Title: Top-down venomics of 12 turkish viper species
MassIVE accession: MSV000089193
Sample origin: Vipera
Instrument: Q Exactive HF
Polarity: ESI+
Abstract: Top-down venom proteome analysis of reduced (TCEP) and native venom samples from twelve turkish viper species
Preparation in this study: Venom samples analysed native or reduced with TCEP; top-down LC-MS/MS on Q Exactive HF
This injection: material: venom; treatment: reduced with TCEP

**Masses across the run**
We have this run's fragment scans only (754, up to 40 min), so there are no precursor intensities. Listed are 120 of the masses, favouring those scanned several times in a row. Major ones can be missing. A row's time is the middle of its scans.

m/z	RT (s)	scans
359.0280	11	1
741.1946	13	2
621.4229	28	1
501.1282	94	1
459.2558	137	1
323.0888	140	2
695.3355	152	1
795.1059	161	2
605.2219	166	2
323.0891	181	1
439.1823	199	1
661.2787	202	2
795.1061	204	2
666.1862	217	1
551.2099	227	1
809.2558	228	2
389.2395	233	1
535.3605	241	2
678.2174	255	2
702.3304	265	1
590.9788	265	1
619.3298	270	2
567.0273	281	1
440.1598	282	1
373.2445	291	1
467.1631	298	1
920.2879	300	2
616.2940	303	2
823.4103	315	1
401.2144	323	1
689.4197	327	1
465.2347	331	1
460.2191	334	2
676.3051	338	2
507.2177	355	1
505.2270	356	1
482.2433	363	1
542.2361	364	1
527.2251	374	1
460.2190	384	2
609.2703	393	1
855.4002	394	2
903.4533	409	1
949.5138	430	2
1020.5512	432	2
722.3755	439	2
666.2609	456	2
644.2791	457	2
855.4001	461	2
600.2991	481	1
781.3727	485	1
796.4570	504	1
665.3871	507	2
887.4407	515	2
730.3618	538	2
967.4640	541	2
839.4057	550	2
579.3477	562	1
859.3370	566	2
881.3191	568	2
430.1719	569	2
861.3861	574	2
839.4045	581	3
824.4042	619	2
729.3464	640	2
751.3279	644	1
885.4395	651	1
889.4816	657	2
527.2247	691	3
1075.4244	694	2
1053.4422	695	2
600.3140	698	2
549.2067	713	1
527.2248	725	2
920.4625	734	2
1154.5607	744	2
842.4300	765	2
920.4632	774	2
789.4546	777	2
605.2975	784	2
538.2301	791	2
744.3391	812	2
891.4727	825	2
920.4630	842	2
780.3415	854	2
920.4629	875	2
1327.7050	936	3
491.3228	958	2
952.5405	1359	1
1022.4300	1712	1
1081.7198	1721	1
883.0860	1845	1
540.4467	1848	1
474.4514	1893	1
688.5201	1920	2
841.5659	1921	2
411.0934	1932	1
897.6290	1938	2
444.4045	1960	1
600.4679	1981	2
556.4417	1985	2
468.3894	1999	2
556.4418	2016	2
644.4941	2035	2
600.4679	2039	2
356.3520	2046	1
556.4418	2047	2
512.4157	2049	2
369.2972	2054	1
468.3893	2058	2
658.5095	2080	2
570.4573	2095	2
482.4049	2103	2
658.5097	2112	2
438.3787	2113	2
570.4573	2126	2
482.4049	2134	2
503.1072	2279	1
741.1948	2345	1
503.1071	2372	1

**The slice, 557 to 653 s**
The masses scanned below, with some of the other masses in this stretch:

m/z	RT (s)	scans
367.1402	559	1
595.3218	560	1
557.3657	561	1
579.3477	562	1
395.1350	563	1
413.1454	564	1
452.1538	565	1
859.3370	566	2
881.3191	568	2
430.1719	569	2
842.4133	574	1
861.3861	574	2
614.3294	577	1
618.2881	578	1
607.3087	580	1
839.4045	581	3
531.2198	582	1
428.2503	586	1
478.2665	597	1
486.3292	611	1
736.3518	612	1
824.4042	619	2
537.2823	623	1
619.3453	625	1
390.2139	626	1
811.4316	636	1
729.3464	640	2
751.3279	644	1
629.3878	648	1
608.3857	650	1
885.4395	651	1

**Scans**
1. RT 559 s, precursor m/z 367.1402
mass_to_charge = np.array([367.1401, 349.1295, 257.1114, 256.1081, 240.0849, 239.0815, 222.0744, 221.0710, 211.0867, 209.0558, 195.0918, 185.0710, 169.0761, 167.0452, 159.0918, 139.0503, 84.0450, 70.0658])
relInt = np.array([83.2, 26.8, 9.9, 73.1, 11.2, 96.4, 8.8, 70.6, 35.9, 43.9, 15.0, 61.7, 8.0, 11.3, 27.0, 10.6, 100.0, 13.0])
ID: The ion is C19H19N4O4+.
Peak assignments:
  70.0658 C4H8N+
  84.0450 C4H6NO+
  139.0503 C6H7N2O2+
  159.0918 C10H11N2+
  167.0452 C7H7N2O3+
  169.0761 C11H9N2+ (loss of C8H10N2O4)
  185.0710 C11H9N2O+ (loss of C8H10N2O3)
  195.0918 C13H11N2+ (loss of C6H8N2O4)
  209.0558 C9H9N2O4+ (loss of C10H10N2)
  211.0867 C13H11N2O+ (loss of C6H8N2O3)
  221.0710 C14H9N2O+ (loss of C5H10N2O3)
  239.0815 C14H11N2O2+ (loss of C5H8N2O2)
  256.1081 C14H14N3O2+ (loss of C5H5NO2)
  349.1295 C19H17N4O3+ (loss of H2O)
  367.1401 C19H19N4O4+ precursor

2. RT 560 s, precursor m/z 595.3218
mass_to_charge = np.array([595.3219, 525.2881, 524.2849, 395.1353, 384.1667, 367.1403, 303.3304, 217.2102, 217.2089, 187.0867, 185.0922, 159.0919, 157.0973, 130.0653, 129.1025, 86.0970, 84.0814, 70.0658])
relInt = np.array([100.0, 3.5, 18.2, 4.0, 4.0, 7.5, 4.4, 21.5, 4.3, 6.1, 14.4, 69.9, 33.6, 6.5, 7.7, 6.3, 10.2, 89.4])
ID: C26H48KN6O7+; most likely C26H48N6O7 as [M+K]+. No structure assigned. Another ion of the same compound would help confirm this.
Peak assignments:
  70.0658 C4H8N+
  84.0814 C5H10N+
  86.0970 C5H12N+
  130.0653 C9H8N+
  157.0973 C7H13N2O2+
  159.0919 C10H11N2+
  187.0867 C11H11N2O+
  524.2849 C23H43KN5O6+ (loss of C3H5NO)
  595.3219 C26H48KN6O7+ precursor

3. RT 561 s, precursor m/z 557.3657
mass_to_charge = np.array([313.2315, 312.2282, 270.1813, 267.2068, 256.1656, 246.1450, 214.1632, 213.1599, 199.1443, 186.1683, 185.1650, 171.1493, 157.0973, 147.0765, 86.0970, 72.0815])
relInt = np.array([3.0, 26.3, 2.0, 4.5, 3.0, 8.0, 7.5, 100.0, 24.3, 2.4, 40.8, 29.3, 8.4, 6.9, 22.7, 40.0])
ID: Elutes with scan 2, and the two masses fit one molecule, C26H48N6O7, as [M+K]+ there and [M+H]+ here. The ion is then C26H49N6O7+.
Peak assignments:
  72.0815 C4H10N+
  86.0970 C5H12N+
  147.0765 C5H11N2O3+
  157.0973 C7H13N2O2+
  171.1493 C9H19N2O+
  185.1650 C10H21N2O+
  199.1443 C10H19N2O2+
  213.1599 C11H21N2O2+
  246.1450 C10H20N3O4+
  267.2068 C15H27N2O2+
  312.2282 C16H30N3O3+

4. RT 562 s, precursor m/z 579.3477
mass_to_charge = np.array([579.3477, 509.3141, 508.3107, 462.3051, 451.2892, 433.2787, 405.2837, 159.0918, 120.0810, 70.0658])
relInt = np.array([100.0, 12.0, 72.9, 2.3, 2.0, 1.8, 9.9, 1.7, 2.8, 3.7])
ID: Appears at about the same time as scan 2, and the two masses fit one molecule, C26H48N6O7, as [M+K]+ there and [M+Na]+ here. That would make the ion C26H48N6NaO7+.
Peak assignments:
  70.0658 C4H8N+
  405.2837 C20H38N4NaO3+ (loss of C6H10N2O4)
  508.3107 C23H43N5NaO6+ (loss of C3H5NO)
  579.3477 C26H48N6NaO7+ precursor

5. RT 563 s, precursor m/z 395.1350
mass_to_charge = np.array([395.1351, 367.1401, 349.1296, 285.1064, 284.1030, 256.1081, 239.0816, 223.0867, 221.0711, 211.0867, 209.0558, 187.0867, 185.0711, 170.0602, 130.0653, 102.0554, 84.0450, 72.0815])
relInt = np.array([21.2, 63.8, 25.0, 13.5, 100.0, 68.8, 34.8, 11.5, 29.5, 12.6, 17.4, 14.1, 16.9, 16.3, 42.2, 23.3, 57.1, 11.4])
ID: Ion formula probably C20H19N4O5+.
Peak assignments:
  72.0815 C4H10N+
  84.0450 C4H6NO+
  102.0554 C4H8NO2+
  130.0653 C9H8N+
  170.0602 C11H8NO+
  185.0711 C11H9N2O+
  187.0867 C11H11N2O+
  209.0558 C9H9N2O4+ (loss of C11H10N2O)
  211.0867 C13H11N2O+ (loss of C7H8N2O4)
  221.0711 C14H9N2O+ (loss of C6H10N2O4)
  223.0867 C14H11N2O+ (loss of C6H8N2O4)
  239.0816 C14H11N2O2+ (loss of C6H8N2O3)
  256.1081 C14H14N3O2+ (loss of C6H5NO3)
  284.1030 C15H14N3O3+ (loss of C5H5NO2)
  349.1296 C19H17N4O3+ (loss of CH2O2)
  367.1401 C19H19N4O4+ (loss of CO)
  395.1351 C20H19N4O5+ precursor

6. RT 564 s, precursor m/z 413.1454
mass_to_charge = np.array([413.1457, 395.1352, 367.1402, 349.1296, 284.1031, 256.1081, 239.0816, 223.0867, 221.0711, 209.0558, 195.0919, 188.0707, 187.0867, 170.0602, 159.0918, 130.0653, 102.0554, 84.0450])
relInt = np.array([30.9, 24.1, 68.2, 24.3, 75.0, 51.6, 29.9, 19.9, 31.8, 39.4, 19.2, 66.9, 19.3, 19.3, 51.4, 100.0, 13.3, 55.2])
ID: The ion is C20H21N4O6+. Class: Carboxylic acids and derivatives.
Peak assignments:
  84.0450 C4H6NO+
  102.0554 C4H8NO2+
  130.0653 C9H8N+
  159.0918 C10H11N2+
  170.0602 C11H8NO+
  187.0867 C11H11N2O+
  188.0707 C11H10NO2+
  195.0919 C13H11N2+
  209.0558 C9H9N2O4+
  221.0711 C14H9N2O+ (loss of C6H12N2O5)
  223.0867 C14H11N2O+ (loss of C6H10N2O5)
  239.0816 C14H11N2O2+ (loss of C6H10N2O4)
  256.1081 C14H14N3O2+ (loss of C6H7NO4)
  284.1031 C15H14N3O3+ (loss of C5H7NO3)
  349.1296 C19H17N4O3+ (loss of CH2O2 + H2O)
  367.1402 C19H19N4O4+ (loss of CH2O2)
  395.1352 C20H19N4O5+ (loss of H2O)
  413.1457 C20H21N4O6+ precursor

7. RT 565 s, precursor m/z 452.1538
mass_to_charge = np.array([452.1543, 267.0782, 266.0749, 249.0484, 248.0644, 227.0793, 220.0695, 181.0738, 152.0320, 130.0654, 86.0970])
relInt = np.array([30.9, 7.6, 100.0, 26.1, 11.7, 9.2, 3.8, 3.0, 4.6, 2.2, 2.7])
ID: [M+Na]+ of C20H23N5O6; a weak lead is NC(=O)CC(NC(=O)C1CCC(=O)N1)C(=O)NC(Cc1c[nH]c2ccccc12)C(=O)O or something close to it. Class: Carboxylic acids and derivatives.
Peak assignments:
  152.0320 C5H7NNaO3+
  227.0793 C11H12N2NaO2+
  248.0644 C9H11N3NaO4+
  249.0484 C9H10N2NaO5+
  266.0749 C9H13N3NaO5+ (loss of C11H10N2O)
  452.1543 C20H23N5NaO6+ precursor

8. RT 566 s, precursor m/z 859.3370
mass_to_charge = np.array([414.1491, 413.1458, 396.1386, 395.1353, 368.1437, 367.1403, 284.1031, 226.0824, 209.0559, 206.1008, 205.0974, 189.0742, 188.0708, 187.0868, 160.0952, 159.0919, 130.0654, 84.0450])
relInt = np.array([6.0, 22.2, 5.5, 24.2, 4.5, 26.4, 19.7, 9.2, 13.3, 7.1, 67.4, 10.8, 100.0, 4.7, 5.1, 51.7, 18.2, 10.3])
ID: The ion is C40H47N10O12+.
Peak assignments:
  84.0450 C4H6NO+
  130.0654 C9H8N+
  159.0919 C10H11N2+
  187.0868 C11H11N2O+
  188.0708 C11H10NO2+
  205.0974 C11H13N2O2+
  209.0559 C9H9N2O4+
  226.0824 C9H12N3O4+
  284.1031 C15H14N3O3+
  367.1403 C19H19N4O4+
  395.1353 C20H19N4O5+
  413.1458 C20H21N4O6+

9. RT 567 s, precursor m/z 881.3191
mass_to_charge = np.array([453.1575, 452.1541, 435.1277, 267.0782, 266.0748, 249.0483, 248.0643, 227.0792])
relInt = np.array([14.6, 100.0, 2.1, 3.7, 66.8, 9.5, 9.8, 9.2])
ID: Elutes with scan 7, and the two masses fit one molecule, C20H23N5O6, as [M+Na]+ there and [2M+Na]+ here. That would make the ion C40H46N10NaO12+.

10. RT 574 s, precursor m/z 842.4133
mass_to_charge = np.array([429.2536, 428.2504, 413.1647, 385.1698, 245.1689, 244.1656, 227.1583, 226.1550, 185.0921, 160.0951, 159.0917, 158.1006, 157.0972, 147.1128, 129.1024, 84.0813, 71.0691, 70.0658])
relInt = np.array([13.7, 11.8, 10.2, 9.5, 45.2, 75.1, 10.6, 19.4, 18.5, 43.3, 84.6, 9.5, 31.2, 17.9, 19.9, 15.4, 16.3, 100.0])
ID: Fragments with one fitting formula: 159.0917 C10H11N2+, 157.0972 C7H13N2O2+, 147.1128 C6H15N2O2+. Possible markers: 159.0917 (tryptophan immonium). Formula: undetermined. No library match.

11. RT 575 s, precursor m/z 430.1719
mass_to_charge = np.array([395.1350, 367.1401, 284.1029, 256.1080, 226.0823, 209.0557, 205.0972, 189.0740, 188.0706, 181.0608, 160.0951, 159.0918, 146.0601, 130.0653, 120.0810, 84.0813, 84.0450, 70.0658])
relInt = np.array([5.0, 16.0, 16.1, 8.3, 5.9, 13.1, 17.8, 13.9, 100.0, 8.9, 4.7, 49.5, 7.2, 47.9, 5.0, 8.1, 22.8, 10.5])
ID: Elutes with scan 7, and the two masses fit one molecule, C20H23N5O6, as [M+Na]+ there and [M+H]+ here. [M+H]+ of C20H23N5O6; a weak lead is NC(=O)CC(NC(=O)C1CCC(=O)N1)C(=O)NC(Cc1c[nH]c2ccccc12)C(=O)O or something close to it.
Peak assignments:
  70.0658 C4H8N+
  84.0450 C4H6NO+
  84.0813 C5H10N+
  120.0810 C8H10N+
  130.0653 C9H8N+
  146.0601 C9H8NO+
  159.0918 C10H11N2+
  181.0608 C8H9N2O3+
  188.0706 C11H10NO2+
  205.0972 C11H13N2O2+
  209.0557 C9H9N2O4+
  226.0823 C9H12N3O4+
  256.1080 C14H14N3O2+ (loss of C6H10N2O4)
  284.1029 C15H14N3O3+ (loss of C5H10N2O3)
  367.1401 C19H19N4O4+ (loss of CH5NO2)
  395.1350 C20H19N4O5+ (loss of H2O + NH3)
Chance of each structure:
  NC(=O)CC(NC(=O)C1CCC(=O)N1)C(=O)NC(Cc1c[nH]c2ccccc12)C(=O)O as [M+H]+, p=32%
  NC(=O)CC(NC(=O)C(N)CCC(=O)O)C(=O)NC(Cc1c[nH]c2ccccc12)C(=O)O as [M+H-H2O]+, p=11%
  NC(=O)CC(NC(=O)C1NCCC1=O)C(=O)NC(Cc1c[nH]c2ccccc12)C(=O)O as [M+H]+, p=4%
  something else, p=53%

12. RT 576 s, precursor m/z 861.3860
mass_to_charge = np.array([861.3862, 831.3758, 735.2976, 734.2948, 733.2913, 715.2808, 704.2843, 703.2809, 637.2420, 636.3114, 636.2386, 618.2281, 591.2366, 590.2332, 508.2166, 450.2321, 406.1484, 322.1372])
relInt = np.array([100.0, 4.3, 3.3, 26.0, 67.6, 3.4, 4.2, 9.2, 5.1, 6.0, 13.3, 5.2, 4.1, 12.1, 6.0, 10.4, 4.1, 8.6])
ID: C39H54N10NaO11+; most likely C39H54N10O11 as [M+Na]+. No structure assigned. Another ion of the same compound would help confirm this.
Peak assignments:
  733.2913 C33H42N8NaO10+ (loss of C6H12N2O)
  831.3758 C38H52N10NaO10+ (loss of CH2O)
  861.3862 C39H54N10NaO11+ precursor

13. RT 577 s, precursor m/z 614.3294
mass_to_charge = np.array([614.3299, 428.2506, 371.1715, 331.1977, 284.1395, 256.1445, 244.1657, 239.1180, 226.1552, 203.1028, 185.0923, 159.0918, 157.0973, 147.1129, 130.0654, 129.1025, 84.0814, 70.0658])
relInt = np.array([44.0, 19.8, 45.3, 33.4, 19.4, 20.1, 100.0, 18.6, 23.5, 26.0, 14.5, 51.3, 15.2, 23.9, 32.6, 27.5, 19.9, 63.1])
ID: C30H44N7O7+; most likely C30H43N7O7 as [M+H]+. No structure assigned. Class: Polypeptides.
Peak assignments:
  70.0658 C4H8N+
  84.0814 C5H10N+
  130.0654 C9H8N+
  147.1129 C6H15N2O2+
  157.0973 C7H13N2O2+
  159.0918 C10H11N2+
  185.0923 C8H13N2O3+
  203.1028 C8H15N2O4+
  226.1552 C11H20N3O2+
  239.1180 C15H15N2O+
  244.1657 C11H22N3O3+
  256.1445 C15H18N3O+
  284.1395 C16H18N3O2+
  331.1977 C14H27N4O5+
  371.1715 C19H23N4O4+
  428.2506 C19H34N5O6+ (loss of C11H10N2O)
  614.3299 C30H44N7O7+ precursor
Chance of each structure for C30H43N7O7 [M+H]+:
  NCCCCC(NC(=O)C1CCCN1C(=O)C(CO)NC(=O)C1CCCN1C(=O)C(N)Cc1c[nH]c2ccccc12)C(=O)O (in silico), p=16%
  something else, p=84%

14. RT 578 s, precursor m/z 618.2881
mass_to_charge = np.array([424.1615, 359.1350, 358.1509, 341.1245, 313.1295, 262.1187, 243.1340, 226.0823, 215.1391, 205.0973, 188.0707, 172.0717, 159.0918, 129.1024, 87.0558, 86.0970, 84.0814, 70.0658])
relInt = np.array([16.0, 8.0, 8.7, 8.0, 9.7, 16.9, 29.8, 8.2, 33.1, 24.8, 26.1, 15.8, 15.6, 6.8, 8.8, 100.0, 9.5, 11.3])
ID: C28H40N7O9+; most likely C28H39N7O9 as [M+H]+. No structure assigned. Class: Polypeptides.
Peak assignments:
  70.0658 C4H8N+
  84.0814 C5H10N+
  86.0970 C5H12N+
  87.0558 C3H7N2O+
  159.0918 C10H11N2+
  172.0717 C6H10N3O3+
  188.0707 C11H10NO2+
  205.0973 C11H13N2O2+
  215.1391 C10H19N2O3+
  226.0823 C9H12N3O4+
  243.1340 C11H19N2O4+
  262.1187 C13H16N3O3+
  313.1295 C16H17N4O3+
  341.1245 C17H17N4O4+
  359.1350 C17H19N4O5+

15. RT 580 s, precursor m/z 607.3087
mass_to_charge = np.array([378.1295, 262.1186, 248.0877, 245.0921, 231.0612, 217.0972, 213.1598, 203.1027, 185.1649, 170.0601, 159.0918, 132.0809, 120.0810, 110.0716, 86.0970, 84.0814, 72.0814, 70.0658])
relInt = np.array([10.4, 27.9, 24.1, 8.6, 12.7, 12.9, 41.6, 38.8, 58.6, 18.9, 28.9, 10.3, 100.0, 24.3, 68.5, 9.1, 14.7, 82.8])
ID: C28H43N6O9+; most likely C28H42N6O9 as [M+H]+. No structure assigned.
Peak assignments:
  70.0658 C4H8N+
  72.0814 C4H10N+
  84.0814 C5H10N+
  86.0970 C5H12N+
  110.0716 C5H8N3+
  120.0810 C8H10N+
  132.0809 C9H10N+
  159.0918 C10H11N2+
  170.0601 C11H8NO+
  185.1649 C10H21N2O+
  203.1027 C8H15N2O4+
  213.1598 C11H21N2O2+
  217.0972 C12H13N2O2+
  231.0612 C8H11N2O6+
  245.0921 C13H13N2O3+
  248.0877 C8H14N3O6+
  262.1186 C13H16N3O3+
  378.1295 C17H20N3O7+

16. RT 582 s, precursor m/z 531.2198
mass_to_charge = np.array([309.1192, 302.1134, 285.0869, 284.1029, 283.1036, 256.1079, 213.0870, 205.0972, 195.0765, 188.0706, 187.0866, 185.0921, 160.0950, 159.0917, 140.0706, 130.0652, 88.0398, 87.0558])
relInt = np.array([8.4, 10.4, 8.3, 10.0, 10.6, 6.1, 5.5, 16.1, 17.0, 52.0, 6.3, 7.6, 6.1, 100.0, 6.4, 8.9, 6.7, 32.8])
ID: C24H31N6O8+; most likely C24H30N6O8 as [M+H]+. No structure assigned.
Peak assignments:
  87.0558 C3H7N2O+
  88.0398 C3H6NO2+
  130.0652 C9H8N+
  140.0706 C7H10NO2+
  159.0917 C10H11N2+
  185.0921 C8H13N2O3+
  187.0866 C11H11N2O+
  188.0706 C11H10NO2+
  195.0765 C9H11N2O3+
  205.0972 C11H13N2O2+
  213.0870 C9H13N2O4+
  256.1079 C14H14N3O2+
  283.1036 C11H15N4O5+
  284.1029 C15H14N3O3+
  285.0869 C15H13N2O4+
  302.1134 C15H16N3O4+
  309.1192 C13H17N4O5+
Chance of each structure for C24H30N6O8 [M+H]+:
  CC(O)C(NC(=O)C1CCC(=O)N1)C(=O)NC(CC(N)=O)C(=O)NC(Cc1c[nH]c2ccccc12)C(=O)O (in silico), p=17%
  something else, p=83%

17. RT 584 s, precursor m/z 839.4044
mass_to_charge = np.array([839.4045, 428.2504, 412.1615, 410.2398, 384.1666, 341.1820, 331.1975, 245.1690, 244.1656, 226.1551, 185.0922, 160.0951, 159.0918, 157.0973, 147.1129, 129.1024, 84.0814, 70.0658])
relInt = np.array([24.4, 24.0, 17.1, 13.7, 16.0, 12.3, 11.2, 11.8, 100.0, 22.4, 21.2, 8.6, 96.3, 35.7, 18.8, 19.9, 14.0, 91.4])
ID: The ion is C39H55N10O11+. Class: Peptidomimetics.
Peak assignments:
  70.0658 C4H8N+
  84.0814 C5H10N+
  147.1129 C6H15N2O2+
  157.0973 C7H13N2O2+
  159.0918 C10H11N2+
  185.0922 C8H13N2O3+
  226.1551 C11H20N3O2+
  244.1656 C11H22N3O3+
  331.1975 C14H27N4O5+
  341.1820 C15H25N4O5+
  839.4045 C39H55N10O11+ precursor

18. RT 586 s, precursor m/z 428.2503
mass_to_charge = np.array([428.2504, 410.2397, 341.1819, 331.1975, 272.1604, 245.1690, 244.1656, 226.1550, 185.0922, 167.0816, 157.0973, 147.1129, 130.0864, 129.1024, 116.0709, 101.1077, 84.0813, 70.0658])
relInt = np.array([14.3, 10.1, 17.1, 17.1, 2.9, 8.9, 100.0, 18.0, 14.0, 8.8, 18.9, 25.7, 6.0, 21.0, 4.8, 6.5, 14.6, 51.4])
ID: C19H34N5O6+; most likely C19H33N5O6 as [M+H]+. No structure assigned. Class: Polypeptides.
Peak assignments:
  70.0658 C4H8N+
  84.0813 C5H10N+
  101.1077 C5H13N2+
  116.0709 C5H10NO2+
  130.0864 C6H12NO2+
  147.1129 C6H15N2O2+
  157.0973 C7H13N2O2+
  167.0816 C8H11N2O2+
  185.0922 C8H13N2O3+
  226.1550 C11H20N3O2+
  244.1656 C11H22N3O3+ (loss of C8H12N2O3)
  331.1975 C14H27N4O5+ (loss of C5H7NO)
  341.1819 C15H25N4O5+ (loss of C4H9NO)
  410.2397 C19H32N5O5+ (loss of H2O)
  428.2504 C19H34N5O6+ precursor
Chance of each structure for C19H33N5O6 [M+H]+:
  NCCCCC(NC(=O)C1CCCN1C(=O)C(CO)NC(=O)C1CCCN1)C(=O)O (in silico), p=10%
  something else, p=90%

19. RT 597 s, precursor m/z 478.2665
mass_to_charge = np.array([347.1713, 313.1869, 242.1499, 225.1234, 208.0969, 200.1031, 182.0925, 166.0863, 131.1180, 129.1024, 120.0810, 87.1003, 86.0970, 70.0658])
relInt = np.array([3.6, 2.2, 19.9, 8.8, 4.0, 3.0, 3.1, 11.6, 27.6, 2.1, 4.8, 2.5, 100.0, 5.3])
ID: C23H36N5O6+; most likely C23H35N5O6 as [M+H]+. No structure assigned.
Peak assignments:
  70.0658 C4H8N+
  86.0970 C5H12N+
  120.0810 C8H10N+
  131.1180 C6H15N2O+
  166.0863 C9H12NO2+
  225.1234 C11H17N2O3+
  242.1499 C11H20N3O3+
Chance of each structure for C23H35N5O6 [M+H]+:
  CCC(C)C(N)C(=O)NC(CCC(N)=O)C(=O)NC(C)C(=O)NC(Cc1ccccc1)C(=O)O (in silico), p=21%
  something else, p=79%

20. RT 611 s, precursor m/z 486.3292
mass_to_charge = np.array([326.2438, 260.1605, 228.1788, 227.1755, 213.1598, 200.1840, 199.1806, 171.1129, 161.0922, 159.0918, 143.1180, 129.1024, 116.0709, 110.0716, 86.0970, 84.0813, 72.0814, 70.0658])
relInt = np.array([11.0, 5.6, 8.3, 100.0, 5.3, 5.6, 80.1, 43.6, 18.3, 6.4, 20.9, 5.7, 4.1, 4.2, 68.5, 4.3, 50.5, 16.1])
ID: Ion formula probably C23H44N5O6+.
Peak assignments:
  70.0658 C4H8N+
  72.0814 C4H10N+
  84.0813 C5H10N+
  86.0970 C5H12N+
  110.0716 C5H8N3+
  116.0709 C5H10NO2+
  143.1180 C7H15N2O+
  159.0918 C10H11N2+
  161.0922 C6H13N2O3+
  171.1129 C8H15N2O2+
  199.1806 C11H23N2O+
  213.1598 C11H21N2O2+
  227.1755 C12H23N2O2+
  260.1605 C11H22N3O4+
  326.2438 C17H32N3O3+ (loss of C6H12N2O3)

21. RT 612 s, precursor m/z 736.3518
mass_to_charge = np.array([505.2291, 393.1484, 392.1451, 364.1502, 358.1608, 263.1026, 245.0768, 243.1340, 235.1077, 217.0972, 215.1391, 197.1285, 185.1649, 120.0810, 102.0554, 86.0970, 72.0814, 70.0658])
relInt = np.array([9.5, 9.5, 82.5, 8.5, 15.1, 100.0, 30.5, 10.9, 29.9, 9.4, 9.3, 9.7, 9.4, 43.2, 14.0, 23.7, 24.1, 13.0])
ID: Fragments with one fitting formula: 120.0810 C8H10N+, 102.0554 C4H8NO2+, 86.0970 C5H12N+. Possible markers: 120.0810 (phenylalanine immonium), 86.0970 (leucine or isoleucine immonium). Formula: undetermined. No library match.

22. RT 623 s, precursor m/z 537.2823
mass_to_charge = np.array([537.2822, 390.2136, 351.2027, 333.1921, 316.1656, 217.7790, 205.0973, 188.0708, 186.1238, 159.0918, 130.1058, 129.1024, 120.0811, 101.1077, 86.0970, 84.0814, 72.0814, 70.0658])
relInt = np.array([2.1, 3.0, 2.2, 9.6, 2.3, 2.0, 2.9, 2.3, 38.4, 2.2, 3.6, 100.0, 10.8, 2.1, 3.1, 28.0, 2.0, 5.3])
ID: Ion formula probably C28H37N6O5+.
Peak assignments:
  70.0658 C4H8N+
  84.0814 C5H10N+
  120.0811 C8H10N+
  186.1238 C8H16N3O2+
  333.1921 C17H25N4O3+
  537.2822 C28H37N6O5+ precursor

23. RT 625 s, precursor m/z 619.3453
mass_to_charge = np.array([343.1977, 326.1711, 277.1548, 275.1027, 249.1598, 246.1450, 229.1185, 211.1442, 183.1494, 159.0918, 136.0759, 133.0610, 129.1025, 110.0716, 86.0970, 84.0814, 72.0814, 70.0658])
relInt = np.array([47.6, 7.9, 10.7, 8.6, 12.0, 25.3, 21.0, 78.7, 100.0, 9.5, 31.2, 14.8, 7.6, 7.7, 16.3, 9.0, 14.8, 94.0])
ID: C30H47N6O8+; most likely C30H46N6O8 as [M+H]+. No structure assigned.
Peak assignments:
  70.0658 C4H8N+
  72.0814 C4H10N+
  84.0814 C5H10N+
  86.0970 C5H12N+
  110.0716 C5H8N3+
  133.0610 C4H9N2O3+
  136.0759 C8H10NO+
  159.0918 C10H11N2+
  183.1494 C10H19N2O+
  211.1442 C11H19N2O2+
  229.1185 C10H17N2O4+
  246.1450 C10H20N3O4+
  249.1598 C14H21N2O2+
  275.1027 C14H15N2O4+
  277.1548 C15H21N2O3+
  326.1711 C15H24N3O5+
  343.1977 C15H27N4O5+

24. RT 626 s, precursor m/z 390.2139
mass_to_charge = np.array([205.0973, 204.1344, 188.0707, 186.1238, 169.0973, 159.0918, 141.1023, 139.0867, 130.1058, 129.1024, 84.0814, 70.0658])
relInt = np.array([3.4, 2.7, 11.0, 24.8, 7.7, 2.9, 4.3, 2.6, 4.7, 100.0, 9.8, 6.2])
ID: Fragments with one fitting formula: 169.0973 C8H13N2O2+. Formula: undetermined. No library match.

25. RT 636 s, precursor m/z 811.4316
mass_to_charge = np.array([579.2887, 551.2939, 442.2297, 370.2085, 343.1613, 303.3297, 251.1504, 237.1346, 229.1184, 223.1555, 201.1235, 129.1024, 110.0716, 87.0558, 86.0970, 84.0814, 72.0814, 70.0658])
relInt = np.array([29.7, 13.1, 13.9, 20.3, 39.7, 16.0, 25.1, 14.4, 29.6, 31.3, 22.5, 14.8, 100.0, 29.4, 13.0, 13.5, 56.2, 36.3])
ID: Fragments with one fitting formula: 110.0716 C5H8N3+. Possible markers: 110.0716 (histidine immonium). Formula: undetermined. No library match.

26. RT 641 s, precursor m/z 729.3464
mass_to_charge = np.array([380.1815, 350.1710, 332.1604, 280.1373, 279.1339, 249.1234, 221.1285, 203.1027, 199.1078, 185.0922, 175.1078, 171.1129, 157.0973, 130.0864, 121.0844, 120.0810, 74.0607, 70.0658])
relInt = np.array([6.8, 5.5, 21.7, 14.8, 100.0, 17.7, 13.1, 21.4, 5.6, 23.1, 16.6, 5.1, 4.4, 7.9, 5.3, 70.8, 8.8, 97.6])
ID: Fragments with one fitting formula: 171.1129 C8H15N2O2+, 130.0864 C6H12NO2+, 120.0810 C8H10N+. Possible markers: 120.0810 (phenylalanine immonium). Formula: undetermined. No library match.

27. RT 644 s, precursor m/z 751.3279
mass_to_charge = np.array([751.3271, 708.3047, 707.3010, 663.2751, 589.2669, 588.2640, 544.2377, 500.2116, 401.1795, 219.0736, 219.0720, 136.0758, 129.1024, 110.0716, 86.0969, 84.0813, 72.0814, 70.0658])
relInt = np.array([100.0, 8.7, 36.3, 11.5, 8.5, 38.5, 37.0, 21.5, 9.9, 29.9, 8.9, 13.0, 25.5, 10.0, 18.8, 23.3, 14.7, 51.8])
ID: Fragments with one fitting formula: 136.0758 C8H10NO+, 110.0716 C5H8N3+, 86.0969 C5H12N+, 84.0813 C5H10N+. Possible markers: 136.0758 (tyrosine immonium), 110.0716 (histidine immonium), 86.0969 (leucine or isoleucine immonium). Formula: undetermined. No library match.

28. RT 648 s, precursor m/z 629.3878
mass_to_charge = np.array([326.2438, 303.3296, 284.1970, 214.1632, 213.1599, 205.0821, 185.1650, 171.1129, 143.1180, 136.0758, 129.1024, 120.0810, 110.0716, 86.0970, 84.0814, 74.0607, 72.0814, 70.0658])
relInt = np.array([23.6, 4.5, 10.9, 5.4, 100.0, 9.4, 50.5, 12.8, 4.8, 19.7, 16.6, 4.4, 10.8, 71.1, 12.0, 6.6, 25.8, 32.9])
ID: Fragments with one fitting formula: 171.1129 C8H15N2O2+, 136.0758 C8H10NO+, 110.0716 C5H8N3+. Possible markers: 136.0758 (tyrosine immonium). Formula: undetermined. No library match.

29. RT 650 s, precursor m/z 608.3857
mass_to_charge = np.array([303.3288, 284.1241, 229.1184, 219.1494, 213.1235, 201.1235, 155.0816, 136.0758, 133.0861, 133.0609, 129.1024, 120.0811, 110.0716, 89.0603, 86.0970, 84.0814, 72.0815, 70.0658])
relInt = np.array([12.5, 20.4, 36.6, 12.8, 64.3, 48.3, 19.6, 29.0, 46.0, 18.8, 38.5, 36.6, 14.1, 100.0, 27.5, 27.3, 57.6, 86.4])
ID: Ion formula probably C26H58NO14+.
Peak assignments:
  89.0603 C4H9O2+
  133.0861 C6H13O3+

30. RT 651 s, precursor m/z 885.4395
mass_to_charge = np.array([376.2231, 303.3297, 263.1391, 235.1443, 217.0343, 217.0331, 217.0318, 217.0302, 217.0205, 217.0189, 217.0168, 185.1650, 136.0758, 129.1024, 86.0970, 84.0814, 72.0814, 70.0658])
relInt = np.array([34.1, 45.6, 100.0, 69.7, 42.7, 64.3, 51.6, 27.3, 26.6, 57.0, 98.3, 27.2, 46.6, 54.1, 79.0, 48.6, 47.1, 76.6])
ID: Fragments with one fitting formula: 136.0758 C8H10NO+. Possible markers: 136.0758 (tyrosine immonium). Formula: undetermined. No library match.

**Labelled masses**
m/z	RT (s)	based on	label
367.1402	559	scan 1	C19H19N4O4+
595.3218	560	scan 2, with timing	probably [M+K]+ of the molecule that gives 557.3657 (C26H48N6O7)
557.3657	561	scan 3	probably C26H48N6O7 [M+H]+
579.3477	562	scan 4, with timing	probably [M+Na]+ of the molecule that gives 557.3657 (C26H48N6O7)
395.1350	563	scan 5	tentatively C20H19N4O5+
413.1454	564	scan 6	C20H21N4O6+
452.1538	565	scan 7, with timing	probably [M+Na]+ of the molecule that gives 430.1719 (C20H23N5O6)
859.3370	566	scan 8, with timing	probably [2M+H]+ of the molecule that gives 430.1719 (C20H23N5O6)
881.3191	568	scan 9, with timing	probably [2M+Na]+ of the molecule that gives 430.1719 (C20H23N5O6)
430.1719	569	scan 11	tentatively NC(=O)CC(NC(=O)C1CCC(=O)N1)C(=O)NC(Cc1c[nH]c2ccccc12)C(=O)O or an isomer, C20H23N5O6 [M+H]+
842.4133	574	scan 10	not assigned
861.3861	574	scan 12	probably C39H54N10O11 [M+Na]+
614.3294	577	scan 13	probably C30H43N7O7 [M+H]+
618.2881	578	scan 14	probably C28H39N7O9 [M+H]+
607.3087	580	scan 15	probably C28H42N6O9 [M+H]+
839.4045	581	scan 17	C39H55N10O11+
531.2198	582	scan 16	probably C24H30N6O8 [M+H]+
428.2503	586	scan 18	probably C19H33N5O6 [M+H]+
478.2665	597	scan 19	probably C23H35N5O6 [M+H]+
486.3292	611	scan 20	tentatively C23H44N5O6+
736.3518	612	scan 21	not assigned
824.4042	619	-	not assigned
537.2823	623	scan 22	tentatively C28H37N6O5+
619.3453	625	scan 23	probably C30H46N6O8 [M+H]+
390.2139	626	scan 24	not assigned
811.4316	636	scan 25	not assigned
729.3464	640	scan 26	not assigned
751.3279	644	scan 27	not assigned
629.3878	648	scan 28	not assigned
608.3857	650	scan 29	tentatively C26H58NO14+
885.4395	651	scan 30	not assigned

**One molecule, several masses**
- At 561 s, 3 masses probably come from one molecule, C26H48N6O7: 557.3657 [M+H]+, 579.3477 [M+Na]+ and 595.3218 [M+K]+.
- At 569 s, 4 masses probably come from one molecule, tentatively NC(=O)CC(NC(=O)C1CCC(=O)N1)C(=O)NC(Cc1c[nH]c2ccccc12)C(=O)O or an isomer (C20H23N5O6): 430.1719 [M+H]+, 452.1538 [M+Na]+, 859.3370 [2M+H]+ and 881.3191 [2M+Na]+.